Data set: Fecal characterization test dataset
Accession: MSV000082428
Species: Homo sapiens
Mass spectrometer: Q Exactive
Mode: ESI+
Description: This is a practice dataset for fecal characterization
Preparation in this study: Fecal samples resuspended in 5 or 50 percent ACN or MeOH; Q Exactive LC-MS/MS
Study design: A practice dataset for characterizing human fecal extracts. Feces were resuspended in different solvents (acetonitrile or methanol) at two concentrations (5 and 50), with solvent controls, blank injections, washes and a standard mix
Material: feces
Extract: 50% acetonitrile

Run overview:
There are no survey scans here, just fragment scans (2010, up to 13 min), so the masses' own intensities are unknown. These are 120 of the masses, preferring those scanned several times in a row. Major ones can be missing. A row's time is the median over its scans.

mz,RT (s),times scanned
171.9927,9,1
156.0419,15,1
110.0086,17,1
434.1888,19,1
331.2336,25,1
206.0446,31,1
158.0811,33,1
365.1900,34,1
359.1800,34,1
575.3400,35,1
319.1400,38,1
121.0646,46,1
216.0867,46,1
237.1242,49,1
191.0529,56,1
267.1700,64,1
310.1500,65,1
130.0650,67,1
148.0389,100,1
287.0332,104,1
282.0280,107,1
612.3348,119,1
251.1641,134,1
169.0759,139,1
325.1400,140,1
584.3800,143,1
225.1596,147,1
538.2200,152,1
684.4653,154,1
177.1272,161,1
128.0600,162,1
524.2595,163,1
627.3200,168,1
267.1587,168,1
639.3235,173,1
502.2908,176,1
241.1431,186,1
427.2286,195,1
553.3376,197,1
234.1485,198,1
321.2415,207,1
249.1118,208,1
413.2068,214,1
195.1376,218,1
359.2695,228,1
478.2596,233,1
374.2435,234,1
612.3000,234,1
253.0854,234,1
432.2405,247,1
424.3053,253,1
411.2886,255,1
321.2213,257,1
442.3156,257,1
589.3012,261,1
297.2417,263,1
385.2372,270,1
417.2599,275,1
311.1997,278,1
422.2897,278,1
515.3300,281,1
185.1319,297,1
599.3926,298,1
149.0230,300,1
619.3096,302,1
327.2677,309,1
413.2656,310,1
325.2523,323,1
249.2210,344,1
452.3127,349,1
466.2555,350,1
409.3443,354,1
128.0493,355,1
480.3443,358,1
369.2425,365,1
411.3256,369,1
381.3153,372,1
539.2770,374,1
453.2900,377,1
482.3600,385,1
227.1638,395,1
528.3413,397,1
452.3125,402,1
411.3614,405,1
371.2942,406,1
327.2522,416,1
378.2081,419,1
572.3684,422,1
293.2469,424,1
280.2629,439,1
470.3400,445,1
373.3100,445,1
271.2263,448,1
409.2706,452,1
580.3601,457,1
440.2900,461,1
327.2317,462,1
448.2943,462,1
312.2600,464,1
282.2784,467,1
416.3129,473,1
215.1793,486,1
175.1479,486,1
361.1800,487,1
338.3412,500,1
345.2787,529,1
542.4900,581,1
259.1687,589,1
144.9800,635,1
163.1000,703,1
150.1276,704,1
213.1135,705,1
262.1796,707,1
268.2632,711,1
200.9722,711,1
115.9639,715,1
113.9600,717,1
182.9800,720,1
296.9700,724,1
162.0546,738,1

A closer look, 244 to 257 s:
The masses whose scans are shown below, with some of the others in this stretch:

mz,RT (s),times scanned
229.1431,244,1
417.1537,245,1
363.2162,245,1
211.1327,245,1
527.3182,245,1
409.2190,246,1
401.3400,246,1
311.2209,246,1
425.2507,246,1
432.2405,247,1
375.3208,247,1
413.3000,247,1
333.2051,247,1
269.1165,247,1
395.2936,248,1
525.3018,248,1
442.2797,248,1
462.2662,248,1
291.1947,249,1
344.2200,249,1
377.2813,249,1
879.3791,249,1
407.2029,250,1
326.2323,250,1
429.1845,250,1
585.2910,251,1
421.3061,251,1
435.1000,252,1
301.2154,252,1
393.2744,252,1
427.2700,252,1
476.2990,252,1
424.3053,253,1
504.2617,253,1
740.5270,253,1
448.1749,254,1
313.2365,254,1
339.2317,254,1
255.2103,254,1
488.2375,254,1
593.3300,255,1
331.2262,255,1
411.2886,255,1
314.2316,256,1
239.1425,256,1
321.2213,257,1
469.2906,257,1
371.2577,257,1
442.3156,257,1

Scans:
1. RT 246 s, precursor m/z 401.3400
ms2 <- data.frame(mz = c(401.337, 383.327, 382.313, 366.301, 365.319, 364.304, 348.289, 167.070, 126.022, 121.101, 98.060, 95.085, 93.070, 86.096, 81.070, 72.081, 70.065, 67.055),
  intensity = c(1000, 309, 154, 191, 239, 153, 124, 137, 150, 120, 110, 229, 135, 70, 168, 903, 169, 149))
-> Precursor loses 2 H2O to 365.319. Fragments with one fitting formula: 121.101 C9H13+, 98.060 C5H8NO+, 95.085 C7H11+, 93.070 C7H9+, 86.096 C5H12N+, 81.070 C6H9+, 72.081 C4H10N+, 70.065 C4H8N+, 67.055 C5H7+. Often a marker: 70.065 (proline immonium); isomers are possible.

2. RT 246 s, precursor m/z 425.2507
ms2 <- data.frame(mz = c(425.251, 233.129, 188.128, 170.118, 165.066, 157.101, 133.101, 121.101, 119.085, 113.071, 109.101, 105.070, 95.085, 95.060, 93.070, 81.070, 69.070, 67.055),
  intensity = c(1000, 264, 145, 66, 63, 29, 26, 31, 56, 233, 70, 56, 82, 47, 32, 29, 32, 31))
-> Fragments with one fitting formula: 170.118 C9H16NO2+, 157.101 C12H13+, 133.101 C10H13+, 121.101 C9H13+, 119.085 C9H11+, 113.071 C5H9N2O+, 109.101 C8H13+, 105.070 C8H9+, 95.085 C7H11+, 95.060 C5H7N2+, 93.070 C7H9+, 81.070 C6H9+, 69.070 C5H9+, 67.055 C5H7+. Ranked ion formulas (unconfirmed): C19H33N6O5+, score 0.09.

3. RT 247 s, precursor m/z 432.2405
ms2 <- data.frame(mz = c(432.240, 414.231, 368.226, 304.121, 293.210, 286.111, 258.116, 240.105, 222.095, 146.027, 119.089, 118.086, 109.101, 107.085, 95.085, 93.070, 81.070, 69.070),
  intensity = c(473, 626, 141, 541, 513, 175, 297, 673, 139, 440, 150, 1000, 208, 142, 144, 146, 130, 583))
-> C21H38NO6S+ fits the precursor's mass; [M+H]+ of C21H37NO6S. Structure not assigned.
Fragment ions:
m/z 69.070 C5H9+
m/z 81.070 C6H9+
m/z 93.070 C7H9+
m/z 95.085 C7H11+
m/z 107.085 C8H11+
m/z 109.101 C8H13+
m/z 118.086 C5H12NO2+
m/z 146.027 C5H8NO2S+
m/z 222.095 C12H16NOS+
m/z 240.105 C12H18NO2S+ (loss of C9H20O4)
m/z 258.116 C12H20NO3S+ (loss of C9H18O3)
m/z 286.111 C13H20NO4S+ (loss of C8H18O2)
m/z 293.210 C18H29O3+ (loss of C3H9NO3S)
m/z 304.121 C13H22NO5S+ (loss of C8H16O)
m/z 368.226 C20H34NO3S+ (loss of CH2O2 + H2O)
m/z 414.231 C21H36NO5S+ (loss of H2O)
m/z 432.240 precursor

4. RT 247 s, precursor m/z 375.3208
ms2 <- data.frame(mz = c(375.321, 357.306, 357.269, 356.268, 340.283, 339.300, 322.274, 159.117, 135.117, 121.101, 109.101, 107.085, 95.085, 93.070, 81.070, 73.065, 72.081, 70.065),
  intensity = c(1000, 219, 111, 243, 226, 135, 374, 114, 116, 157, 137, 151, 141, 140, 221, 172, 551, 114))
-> C20H43N2O4+; most likely C20H42N2O4 as [M+H]+. No structure assigned.
Fragment ions:
m/z 70.065 C4H8N+
m/z 72.081 C4H10N+
m/z 73.065 C4H9O+
m/z 81.070 C6H9+
m/z 93.070 C7H9+
m/z 95.085 C7H11+
m/z 107.085 C8H11+
m/z 109.101 C8H13+
m/z 121.101 C9H13+
m/z 135.117 C10H15+
m/z 159.117 C12H15+
m/z 322.274 C20H36NO2+ (loss of 2 H2O + NH3)
m/z 339.300 C20H39N2O2+ (loss of 2 H2O)
m/z 375.321 precursor
Possible structures for C20H42N2O4 [M+H]+ (probability):
NCCCCNC(=O)CCCCCCCC(O)C(O)CCCCCCO (in silico), p=17%
something else, p=83%

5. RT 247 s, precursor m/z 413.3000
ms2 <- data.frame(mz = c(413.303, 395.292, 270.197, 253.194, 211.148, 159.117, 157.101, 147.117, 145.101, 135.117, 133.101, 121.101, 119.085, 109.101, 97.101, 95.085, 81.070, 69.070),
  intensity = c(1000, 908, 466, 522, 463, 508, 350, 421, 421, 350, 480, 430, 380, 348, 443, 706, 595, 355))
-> Fragments with one fitting formula: 159.117 C12H15+, 157.101 C12H13+, 147.117 C11H15+, 145.101 C11H13+, 135.117 C10H15+, 133.101 C10H13+, 121.101 C9H13+, 119.085 C9H11+, 109.101 C8H13+, 97.101 C7H13+, 95.085 C7H11+, 81.070 C6H9+, 69.070 C5H9+.

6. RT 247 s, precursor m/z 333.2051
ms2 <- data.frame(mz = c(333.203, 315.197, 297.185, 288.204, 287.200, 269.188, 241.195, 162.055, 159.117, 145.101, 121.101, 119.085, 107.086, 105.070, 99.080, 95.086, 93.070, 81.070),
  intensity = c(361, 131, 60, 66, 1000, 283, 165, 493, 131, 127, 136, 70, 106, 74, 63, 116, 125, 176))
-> C20H29O4+; most likely C20H28O4 as [M+H]+. No structure assigned.
Fragment ions:
m/z 81.070 C6H9+
m/z 93.070 C7H9+
m/z 95.086 C7H11+
m/z 99.080 C6H11O+
m/z 105.070 C8H9+
m/z 107.086 C8H11+
m/z 119.085 C9H11+
m/z 121.101 C9H13+
m/z 145.101 C11H13+ (loss of C9H16O4)
m/z 159.117 C12H15+ (loss of C8H14O4)
m/z 241.195 C18H25+ (loss of C2H4O4)
m/z 287.200 C19H27O2+ (loss of CH2O2)
m/z 297.185 C20H25O2+ (loss of 2 H2O)
m/z 333.203 precursor

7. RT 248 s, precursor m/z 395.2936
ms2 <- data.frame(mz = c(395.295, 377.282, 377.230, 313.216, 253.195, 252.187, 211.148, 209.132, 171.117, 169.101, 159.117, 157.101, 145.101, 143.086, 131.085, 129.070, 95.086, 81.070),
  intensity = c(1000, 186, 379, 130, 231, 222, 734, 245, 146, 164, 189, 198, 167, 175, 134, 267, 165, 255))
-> Fragments with one fitting formula: 171.117 C13H15+, 169.101 C13H13+, 159.117 C12H15+, 157.101 C12H13+, 145.101 C11H13+, 143.086 C11H11+, 131.085 C10H11+, 129.070 C10H9+, 95.086 C7H11+, 81.070 C6H9+.

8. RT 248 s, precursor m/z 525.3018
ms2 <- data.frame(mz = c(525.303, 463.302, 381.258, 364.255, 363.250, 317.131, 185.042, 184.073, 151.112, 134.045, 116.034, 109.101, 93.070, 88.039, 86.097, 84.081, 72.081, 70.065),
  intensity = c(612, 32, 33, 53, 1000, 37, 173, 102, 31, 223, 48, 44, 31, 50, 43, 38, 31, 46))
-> Precursor loses C6H10O5 to 363.250.

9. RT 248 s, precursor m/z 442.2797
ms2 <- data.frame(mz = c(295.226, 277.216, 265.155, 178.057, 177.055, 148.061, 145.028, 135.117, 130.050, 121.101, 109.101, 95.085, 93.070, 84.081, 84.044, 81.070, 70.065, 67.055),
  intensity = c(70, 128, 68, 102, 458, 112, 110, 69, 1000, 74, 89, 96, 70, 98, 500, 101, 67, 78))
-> Ion formula probably C23H40NO7+.
Fragment ions:
m/z 67.055 C5H7+
m/z 70.065 C4H8N+
m/z 81.070 C6H9+
m/z 84.044 C4H6NO+
m/z 84.081 C5H10N+
m/z 93.070 C7H9+
m/z 95.085 C7H11+
m/z 109.101 C8H13+
m/z 121.101 C9H13+
m/z 130.050 C5H8NO3+
m/z 135.117 C10H15+
m/z 145.028 C9H5O2+
m/z 148.061 C5H10NO4+
m/z 177.055 C10H9O3+
m/z 277.216 C18H29O2+ (loss of C5H11NO5)
m/z 295.226 C18H31O3+ (loss of C5H9NO4)

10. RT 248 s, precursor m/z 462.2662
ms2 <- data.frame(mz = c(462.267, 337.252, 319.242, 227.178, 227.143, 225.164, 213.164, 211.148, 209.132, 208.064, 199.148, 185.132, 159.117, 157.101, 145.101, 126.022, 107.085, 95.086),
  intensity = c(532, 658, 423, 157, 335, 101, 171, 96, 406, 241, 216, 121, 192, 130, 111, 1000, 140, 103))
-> Ion formula probably C26H40NO4S+.
Fragment ions:
m/z 95.086 C7H11+
m/z 107.085 C8H11+
m/z 126.022 C2H8NO3S+
m/z 145.101 C11H13+
m/z 157.101 C12H13+
m/z 159.117 C12H15+
m/z 185.132 C14H17+
m/z 199.148 C15H19+
m/z 208.064 C7H14NO4S+
m/z 209.132 C16H17+
m/z 211.148 C16H19+
m/z 213.164 C16H21+
m/z 225.164 C17H21+
m/z 227.143 C16H19O+
m/z 227.178 C17H23+
m/z 319.242 C24H31+
m/z 337.252 C24H33O+ (loss of C2H7NO3S)
m/z 462.267 precursor

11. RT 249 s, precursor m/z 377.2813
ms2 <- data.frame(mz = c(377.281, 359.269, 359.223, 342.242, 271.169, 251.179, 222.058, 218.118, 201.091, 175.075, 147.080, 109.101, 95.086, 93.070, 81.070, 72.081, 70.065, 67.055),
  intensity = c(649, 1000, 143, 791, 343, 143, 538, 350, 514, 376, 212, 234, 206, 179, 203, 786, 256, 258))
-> Fragments with one fitting formula: 109.101 C8H13+, 95.086 C7H11+, 93.070 C7H9+, 81.070 C6H9+, 72.081 C4H10N+, 70.065 C4H8N+, 67.055 C5H7+. Often a marker: 70.065 (proline immonium); isomers are possible.

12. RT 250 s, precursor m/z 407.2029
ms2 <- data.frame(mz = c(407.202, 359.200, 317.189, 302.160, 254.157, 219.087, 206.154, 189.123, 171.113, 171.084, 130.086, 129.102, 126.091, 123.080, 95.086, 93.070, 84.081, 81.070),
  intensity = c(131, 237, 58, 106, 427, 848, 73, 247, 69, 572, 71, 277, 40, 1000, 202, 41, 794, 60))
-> C18H35N2O4S2+; most likely C18H34N2O4S2 as [M+H]+. No structure assigned. Class: Carboxylic acids and derivatives.
Fragment ions:
m/z 81.070 C6H9+
m/z 84.081 C5H10N+
m/z 93.070 C7H9+
m/z 95.086 C7H11+
m/z 123.080 C8H11O+
m/z 126.091 C7H12NO+
m/z 129.102 C6H13N2O+
m/z 130.086 C6H12NO2+
m/z 171.084 C9H15OS+
m/z 171.113 C8H15N2O2+
m/z 189.123 C8H17N2O3+
m/z 206.154 C13H20NO+
m/z 219.087 C10H19OS2+ (loss of C8H16N2O3)
m/z 254.157 C14H24NOS+ (loss of C4H11NO3S)
m/z 302.160 C15H28NOS2+ (loss of C3H7NO3)
m/z 317.189 C15H29N2O3S+ (loss of C3H6OS)
m/z 359.200 C17H31N2O4S+ (loss of CH4S)
m/z 407.202 precursor
Possible structures for C18H34N2O4S2 [M+H]+ (probability):
CSCCC(CCCCC(=O)NCCCCC(NC(C)=O)C(=O)O)SC (in silico), p=12%
something else, p=88%

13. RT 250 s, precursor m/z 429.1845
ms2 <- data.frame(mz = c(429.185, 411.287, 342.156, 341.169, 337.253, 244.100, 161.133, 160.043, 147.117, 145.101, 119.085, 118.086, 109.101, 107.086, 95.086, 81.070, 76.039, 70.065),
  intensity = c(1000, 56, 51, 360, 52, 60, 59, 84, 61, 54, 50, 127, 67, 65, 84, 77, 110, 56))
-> Comes out with scan 12, and together they fit one molecule, C18H34N2O4S2, as [M+H]+ there and [M+Na]+ here. So this ion is probably C18H34N2NaO4S2+.
Fragment ions:
m/z 70.065 C4H8N+
m/z 76.039 C2H6NO2+
m/z 81.070 C6H9+
m/z 95.086 C7H11+
m/z 107.086 C8H11+
m/z 109.101 C8H13+
m/z 118.086 C5H12NO2+
m/z 119.085 C9H11+
m/z 145.101 C11H13+
m/z 147.117 C11H15+
m/z 160.043 C6H10NO2S+
m/z 161.133 C12H17+
m/z 244.100 C11H18NO3S+ (loss of C7H16NNaOS)
m/z 341.169 C15H30N2NaOS2+ (loss of C3H4O3)
m/z 342.156 C17H28NO2S2+
m/z 429.185 precursor

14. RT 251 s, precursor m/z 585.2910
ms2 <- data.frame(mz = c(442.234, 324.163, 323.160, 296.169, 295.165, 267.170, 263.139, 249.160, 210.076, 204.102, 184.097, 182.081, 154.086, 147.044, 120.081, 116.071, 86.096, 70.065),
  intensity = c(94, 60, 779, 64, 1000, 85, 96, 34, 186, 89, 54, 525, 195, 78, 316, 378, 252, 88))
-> C30H41N4O8+; most likely C30H40N4O8 as [M+H]+. No structure assigned.
Fragment ions:
m/z 70.065 C4H8N+
m/z 86.096 C5H12N+
m/z 116.071 C5H10NO2+
m/z 120.081 C8H10N+
m/z 147.044 C9H7O2+
m/z 154.086 C8H12NO2+
m/z 182.081 C9H12NO3+
m/z 184.097 C9H14NO3+
m/z 204.102 C12H14NO2+
m/z 210.076 C10H12NO4+
m/z 263.139 C14H19N2O3+
m/z 267.170 C14H23N2O3+
m/z 295.165 C15H23N2O4+
m/z 323.160 C16H23N2O5+
m/z 442.234 C24H32N3O5+ (loss of C6H9NO3)

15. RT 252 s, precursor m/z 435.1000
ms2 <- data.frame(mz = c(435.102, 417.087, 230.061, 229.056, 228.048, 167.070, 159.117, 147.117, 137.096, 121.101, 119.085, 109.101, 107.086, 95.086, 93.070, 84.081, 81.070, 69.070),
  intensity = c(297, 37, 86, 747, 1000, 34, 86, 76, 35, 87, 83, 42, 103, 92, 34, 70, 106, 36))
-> Fragments with one fitting formula: 159.117 C12H15+, 147.117 C11H15+, 121.101 C9H13+, 119.085 C9H11+, 107.086 C8H11+, 95.086 C7H11+, 84.081 C5H10N+, 81.070 C6H9+. Ranked ion formulas (unconfirmed): C23H19N2O5S+, score 0.30; C15H23N4O7S2+, score 0.17; C17H20N2NaO10+, score 0.14.

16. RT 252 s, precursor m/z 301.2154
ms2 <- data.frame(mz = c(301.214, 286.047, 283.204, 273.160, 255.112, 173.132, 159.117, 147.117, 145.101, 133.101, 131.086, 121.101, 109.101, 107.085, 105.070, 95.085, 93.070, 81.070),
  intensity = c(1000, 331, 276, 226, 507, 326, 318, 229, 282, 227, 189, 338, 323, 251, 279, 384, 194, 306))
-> Ion formula C20H29O2+; adduct and structure open.
Fragment ions:
m/z 81.070 C6H9+
m/z 93.070 C7H9+
m/z 95.085 C7H11+
m/z 105.070 C8H9+ (loss of C12H20O2)
m/z 107.085 C8H11+ (loss of C12H18O2)
m/z 109.101 C8H13+ (loss of C12H16O2)
m/z 121.101 C9H13+ (loss of C11H16O2)
m/z 131.086 C10H11+ (loss of C10H18O2)
m/z 133.101 C10H13+ (loss of C10H16O2)
m/z 145.101 C11H13+ (loss of C9H16O2)
m/z 147.117 C11H15+ (loss of C9H14O2)
m/z 159.117 C12H15+ (loss of C8H14O2)
m/z 173.132 C13H17+ (loss of C7H12O2)
m/z 283.204 C20H27O+ (loss of H2O)
m/z 301.214 precursor

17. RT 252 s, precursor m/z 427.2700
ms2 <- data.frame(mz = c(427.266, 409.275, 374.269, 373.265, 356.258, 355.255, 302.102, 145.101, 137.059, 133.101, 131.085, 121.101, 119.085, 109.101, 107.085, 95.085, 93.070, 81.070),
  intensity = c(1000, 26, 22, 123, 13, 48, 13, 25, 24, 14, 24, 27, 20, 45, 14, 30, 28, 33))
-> Fragments with one fitting formula: 145.101 C11H13+, 133.101 C10H13+, 131.085 C10H11+, 121.101 C9H13+, 119.085 C9H11+, 109.101 C8H13+, 107.085 C8H11+, 95.085 C7H11+, 93.070 C7H9+, 81.070 C6H9+.

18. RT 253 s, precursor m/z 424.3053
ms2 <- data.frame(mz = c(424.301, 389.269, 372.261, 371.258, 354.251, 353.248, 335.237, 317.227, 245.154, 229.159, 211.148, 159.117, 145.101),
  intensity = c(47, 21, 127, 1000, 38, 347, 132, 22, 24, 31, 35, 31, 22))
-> Likely 3-Dehydrocholic acid, CC(CCC(=O)O)C1CCC2C3C(O)CC4CC(=O)CCC4(C)C3CC(O)C12C or a close isomer (C24H38O5, [M+NH4]+). Class: Steroids and steroid derivatives.
Fragment ions:
m/z 335.237 C24H31O+
m/z 353.248 C24H33O2+
m/z 371.258 C24H35O3+ (loss of 2 H2O + NH3)
m/z 424.301 precursor
Possible structures for C24H38O5 [M+NH4]+ (probability):
3-Dehydrocholic acid, CC(CCC(=O)O)C1CCC2C3C(O)CC4CC(=O)CCC4(C)C3CC(O)C12C, p=39%
something else, p=61%

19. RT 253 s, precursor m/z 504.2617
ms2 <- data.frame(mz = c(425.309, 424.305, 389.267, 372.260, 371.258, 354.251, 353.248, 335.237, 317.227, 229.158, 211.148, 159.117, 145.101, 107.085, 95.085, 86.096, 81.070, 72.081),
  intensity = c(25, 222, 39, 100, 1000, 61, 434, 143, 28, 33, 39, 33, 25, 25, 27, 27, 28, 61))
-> Ion formula probably C24H42NO8S+.

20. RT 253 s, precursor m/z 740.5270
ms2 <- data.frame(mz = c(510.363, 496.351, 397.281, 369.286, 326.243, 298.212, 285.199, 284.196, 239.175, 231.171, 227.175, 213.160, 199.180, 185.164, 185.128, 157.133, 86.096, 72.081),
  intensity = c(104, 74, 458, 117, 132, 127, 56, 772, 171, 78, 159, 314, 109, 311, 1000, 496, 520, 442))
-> C37H70N7O8+; most likely C37H69N7O8 as [M+H]+. No structure assigned. Class: Carboxylic acids and derivatives.
Fragment ions:
m/z 72.081 C4H10N+
m/z 86.096 C5H12N+
m/z 157.133 C8H17N2O+
m/z 185.128 C9H17N2O2+
m/z 185.164 C10H21N2O+
m/z 199.180 C11H23N2O+
m/z 213.160 C11H21N2O2+
m/z 227.175 C12H23N2O2+
m/z 231.171 C11H23N2O3+
m/z 239.175 C13H23N2O2+
m/z 284.196 C14H26N3O3+
m/z 298.212 C15H28N3O3+
m/z 326.243 C17H32N3O3+
m/z 369.286 C19H37N4O3+

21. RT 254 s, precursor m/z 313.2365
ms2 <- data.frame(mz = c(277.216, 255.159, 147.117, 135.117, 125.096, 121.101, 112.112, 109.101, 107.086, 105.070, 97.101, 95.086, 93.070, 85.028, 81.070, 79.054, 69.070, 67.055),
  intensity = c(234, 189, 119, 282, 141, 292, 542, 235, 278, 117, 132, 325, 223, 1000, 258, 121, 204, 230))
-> C18H33O4+; most likely C18H32O4 as [M+H]+. No structure assigned.
Fragment ions:
m/z 67.055 C5H7+
m/z 69.070 C5H9+
m/z 79.054 C6H7+
m/z 81.070 C6H9+
m/z 85.028 C4H5O2+
m/z 93.070 C7H9+
m/z 95.086 C7H11+
m/z 97.101 C7H13+
m/z 105.070 C8H9+
m/z 107.086 C8H11+
m/z 109.101 C8H13+
m/z 121.101 C9H13+ (loss of C9H20O4)
m/z 125.096 C8H13O+ (loss of C10H20O3)
m/z 135.117 C10H15+ (loss of C8H18O4)
m/z 147.117 C11H15+
m/z 255.159 C14H23O4+ (loss of C4H10)
m/z 277.216 C18H29O2+ (loss of 2 H2O)

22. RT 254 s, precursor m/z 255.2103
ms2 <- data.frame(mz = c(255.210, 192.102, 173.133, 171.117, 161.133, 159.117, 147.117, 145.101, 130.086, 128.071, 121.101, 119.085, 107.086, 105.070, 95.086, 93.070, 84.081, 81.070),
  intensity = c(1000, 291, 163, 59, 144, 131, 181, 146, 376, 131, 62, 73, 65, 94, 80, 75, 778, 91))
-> Fragments with one fitting formula: 173.133 C13H17+, 171.117 C13H15+, 161.133 C12H17+, 159.117 C12H15+, 147.117 C11H15+, 145.101 C11H13+, 121.101 C9H13+, 119.085 C9H11+, 107.086 C8H11+, 105.070 C8H9+, 95.086 C7H11+, 93.070 C7H9+, 81.070 C6H9+.

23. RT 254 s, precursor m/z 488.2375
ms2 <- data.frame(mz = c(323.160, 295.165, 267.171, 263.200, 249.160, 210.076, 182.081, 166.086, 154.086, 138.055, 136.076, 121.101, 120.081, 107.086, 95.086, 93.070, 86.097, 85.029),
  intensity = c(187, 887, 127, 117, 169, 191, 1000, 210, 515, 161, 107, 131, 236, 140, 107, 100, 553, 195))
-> Ion formula probably C25H34N3O7+.
Fragment ions:
m/z 85.029 C4H5O2+
m/z 86.097 C5H12N+
m/z 93.070 C7H9+
m/z 95.086 C7H11+
m/z 107.086 C8H11+
m/z 120.081 C8H10N+
m/z 121.101 C9H13+
m/z 136.076 C8H10NO+
m/z 138.055 C7H8NO2+
m/z 154.086 C8H12NO2+
m/z 166.086 C9H12NO2+
m/z 182.081 C9H12NO3+
m/z 210.076 C10H12NO4+
m/z 249.160 C14H21N2O2+
m/z 263.200 C17H27O2+
m/z 267.171 C14H23N2O3+
m/z 295.165 C15H23N2O4+ (loss of C10H11NO3)
m/z 323.160 C16H23N2O5+ (loss of C9H11NO2)

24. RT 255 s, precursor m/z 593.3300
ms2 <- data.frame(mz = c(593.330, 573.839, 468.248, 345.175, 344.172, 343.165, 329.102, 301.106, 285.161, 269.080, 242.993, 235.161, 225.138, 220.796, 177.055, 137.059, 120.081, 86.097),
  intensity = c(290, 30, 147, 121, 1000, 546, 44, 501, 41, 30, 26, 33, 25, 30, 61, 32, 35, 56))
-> C33H45N4O6+; most likely C33H44N4O6 as [M+H]+. No structure assigned. Class: Tetrapyrroles and derivatives.
Fragment ions:
m/z 86.097 C5H12N+
m/z 177.055 C10H9O3+
m/z 285.161 C17H21N2O2+
m/z 301.106 C17H17O5+
m/z 329.102 C18H17O6+
m/z 343.165 C19H23N2O4+
m/z 344.172 C19H24N2O4+•
m/z 468.248 C26H34N3O5+ (loss of C7H11NO)
m/z 593.330 precursor
Possible structures for C33H44N4O6 [M+H]+ (probability):
CCC1=C(C)C(Cc2[nH]c(C=C3N=C(CC4NC(=O)C(C)C4CC)C(C)=C3CCC(=O)O)c(CCC(=O)O)c2C)NC1=O (in silico), p=16%
something else, p=84%

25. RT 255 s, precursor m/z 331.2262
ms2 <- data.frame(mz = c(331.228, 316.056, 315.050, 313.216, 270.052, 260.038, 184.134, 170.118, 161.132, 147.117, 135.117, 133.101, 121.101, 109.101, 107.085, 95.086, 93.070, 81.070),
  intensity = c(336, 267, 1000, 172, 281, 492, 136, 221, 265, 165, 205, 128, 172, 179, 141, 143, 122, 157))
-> Ion formula C21H31O3+; adduct and structure open.

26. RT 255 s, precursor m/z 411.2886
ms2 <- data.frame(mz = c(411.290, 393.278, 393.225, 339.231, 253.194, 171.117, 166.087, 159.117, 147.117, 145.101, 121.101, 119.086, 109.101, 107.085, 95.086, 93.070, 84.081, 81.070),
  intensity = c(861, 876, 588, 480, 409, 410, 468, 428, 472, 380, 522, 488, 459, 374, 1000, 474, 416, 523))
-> Precursor loses H2O to 393.278. Fragments with one fitting formula: 171.117 C13H15+, 166.087 C9H12NO2+, 159.117 C12H15+, 147.117 C11H15+, 145.101 C11H13+, 121.101 C9H13+, 119.086 C9H11+, 109.101 C8H13+, 107.085 C8H11+, 95.086 C7H11+, 93.070 C7H9+, 84.081 C5H10N+, 81.070 C6H9+. Often a marker: 84.081 (lysine or pipecolate immonium); isomers are possible.

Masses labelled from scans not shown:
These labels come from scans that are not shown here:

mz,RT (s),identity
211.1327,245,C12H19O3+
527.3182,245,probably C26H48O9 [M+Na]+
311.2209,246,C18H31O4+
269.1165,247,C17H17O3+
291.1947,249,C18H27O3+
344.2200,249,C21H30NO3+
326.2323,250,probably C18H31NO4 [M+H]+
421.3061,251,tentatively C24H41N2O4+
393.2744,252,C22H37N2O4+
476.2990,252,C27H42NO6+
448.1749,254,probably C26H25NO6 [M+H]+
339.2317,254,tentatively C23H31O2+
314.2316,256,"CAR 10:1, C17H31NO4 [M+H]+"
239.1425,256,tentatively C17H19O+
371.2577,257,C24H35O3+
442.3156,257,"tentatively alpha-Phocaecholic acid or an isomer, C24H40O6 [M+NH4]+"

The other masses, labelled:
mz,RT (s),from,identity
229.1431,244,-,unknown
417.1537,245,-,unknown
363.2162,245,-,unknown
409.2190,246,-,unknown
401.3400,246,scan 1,unknown
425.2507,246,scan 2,unknown
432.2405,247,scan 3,probably C21H37NO6S [M+H]+
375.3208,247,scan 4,probably C20H42N2O4 [M+H]+
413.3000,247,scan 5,unknown
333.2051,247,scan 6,probably C20H28O4 [M+H]+
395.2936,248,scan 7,unknown
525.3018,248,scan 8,unknown
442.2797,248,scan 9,tentatively C23H40NO7+
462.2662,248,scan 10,tentatively C26H40NO4S+
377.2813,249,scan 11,unknown
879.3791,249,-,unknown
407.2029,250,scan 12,probably C18H34N2O4S2 [M+H]+
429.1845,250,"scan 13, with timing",probably [M+Na]+ of the molecule that gives 407.2029 (C18H34N2O4S2)
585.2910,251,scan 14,probably C30H40N4O8 [M+H]+
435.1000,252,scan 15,unknown
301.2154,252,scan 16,C20H29O2+
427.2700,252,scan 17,unknown
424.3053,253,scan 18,"likely 3-Dehydrocholic acid or an isomer, C24H38O5 [M+NH4]+"
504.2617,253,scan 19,tentatively C24H42NO8S+
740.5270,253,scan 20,probably C37H69N7O8 [M+H]+
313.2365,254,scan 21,probably C18H32O4 [M+H]+
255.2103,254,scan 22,unknown
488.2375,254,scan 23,tentatively C25H34N3O7+
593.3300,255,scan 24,probably C33H44N4O6 [M+H]+
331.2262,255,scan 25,probably C21H31O3+
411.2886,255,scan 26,unknown
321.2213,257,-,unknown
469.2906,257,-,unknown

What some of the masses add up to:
- At 250 s, 2 masses probably come from one molecule, C18H34N2O4S2: 407.2029 [M+H]+ and 429.1845 [M+Na]+.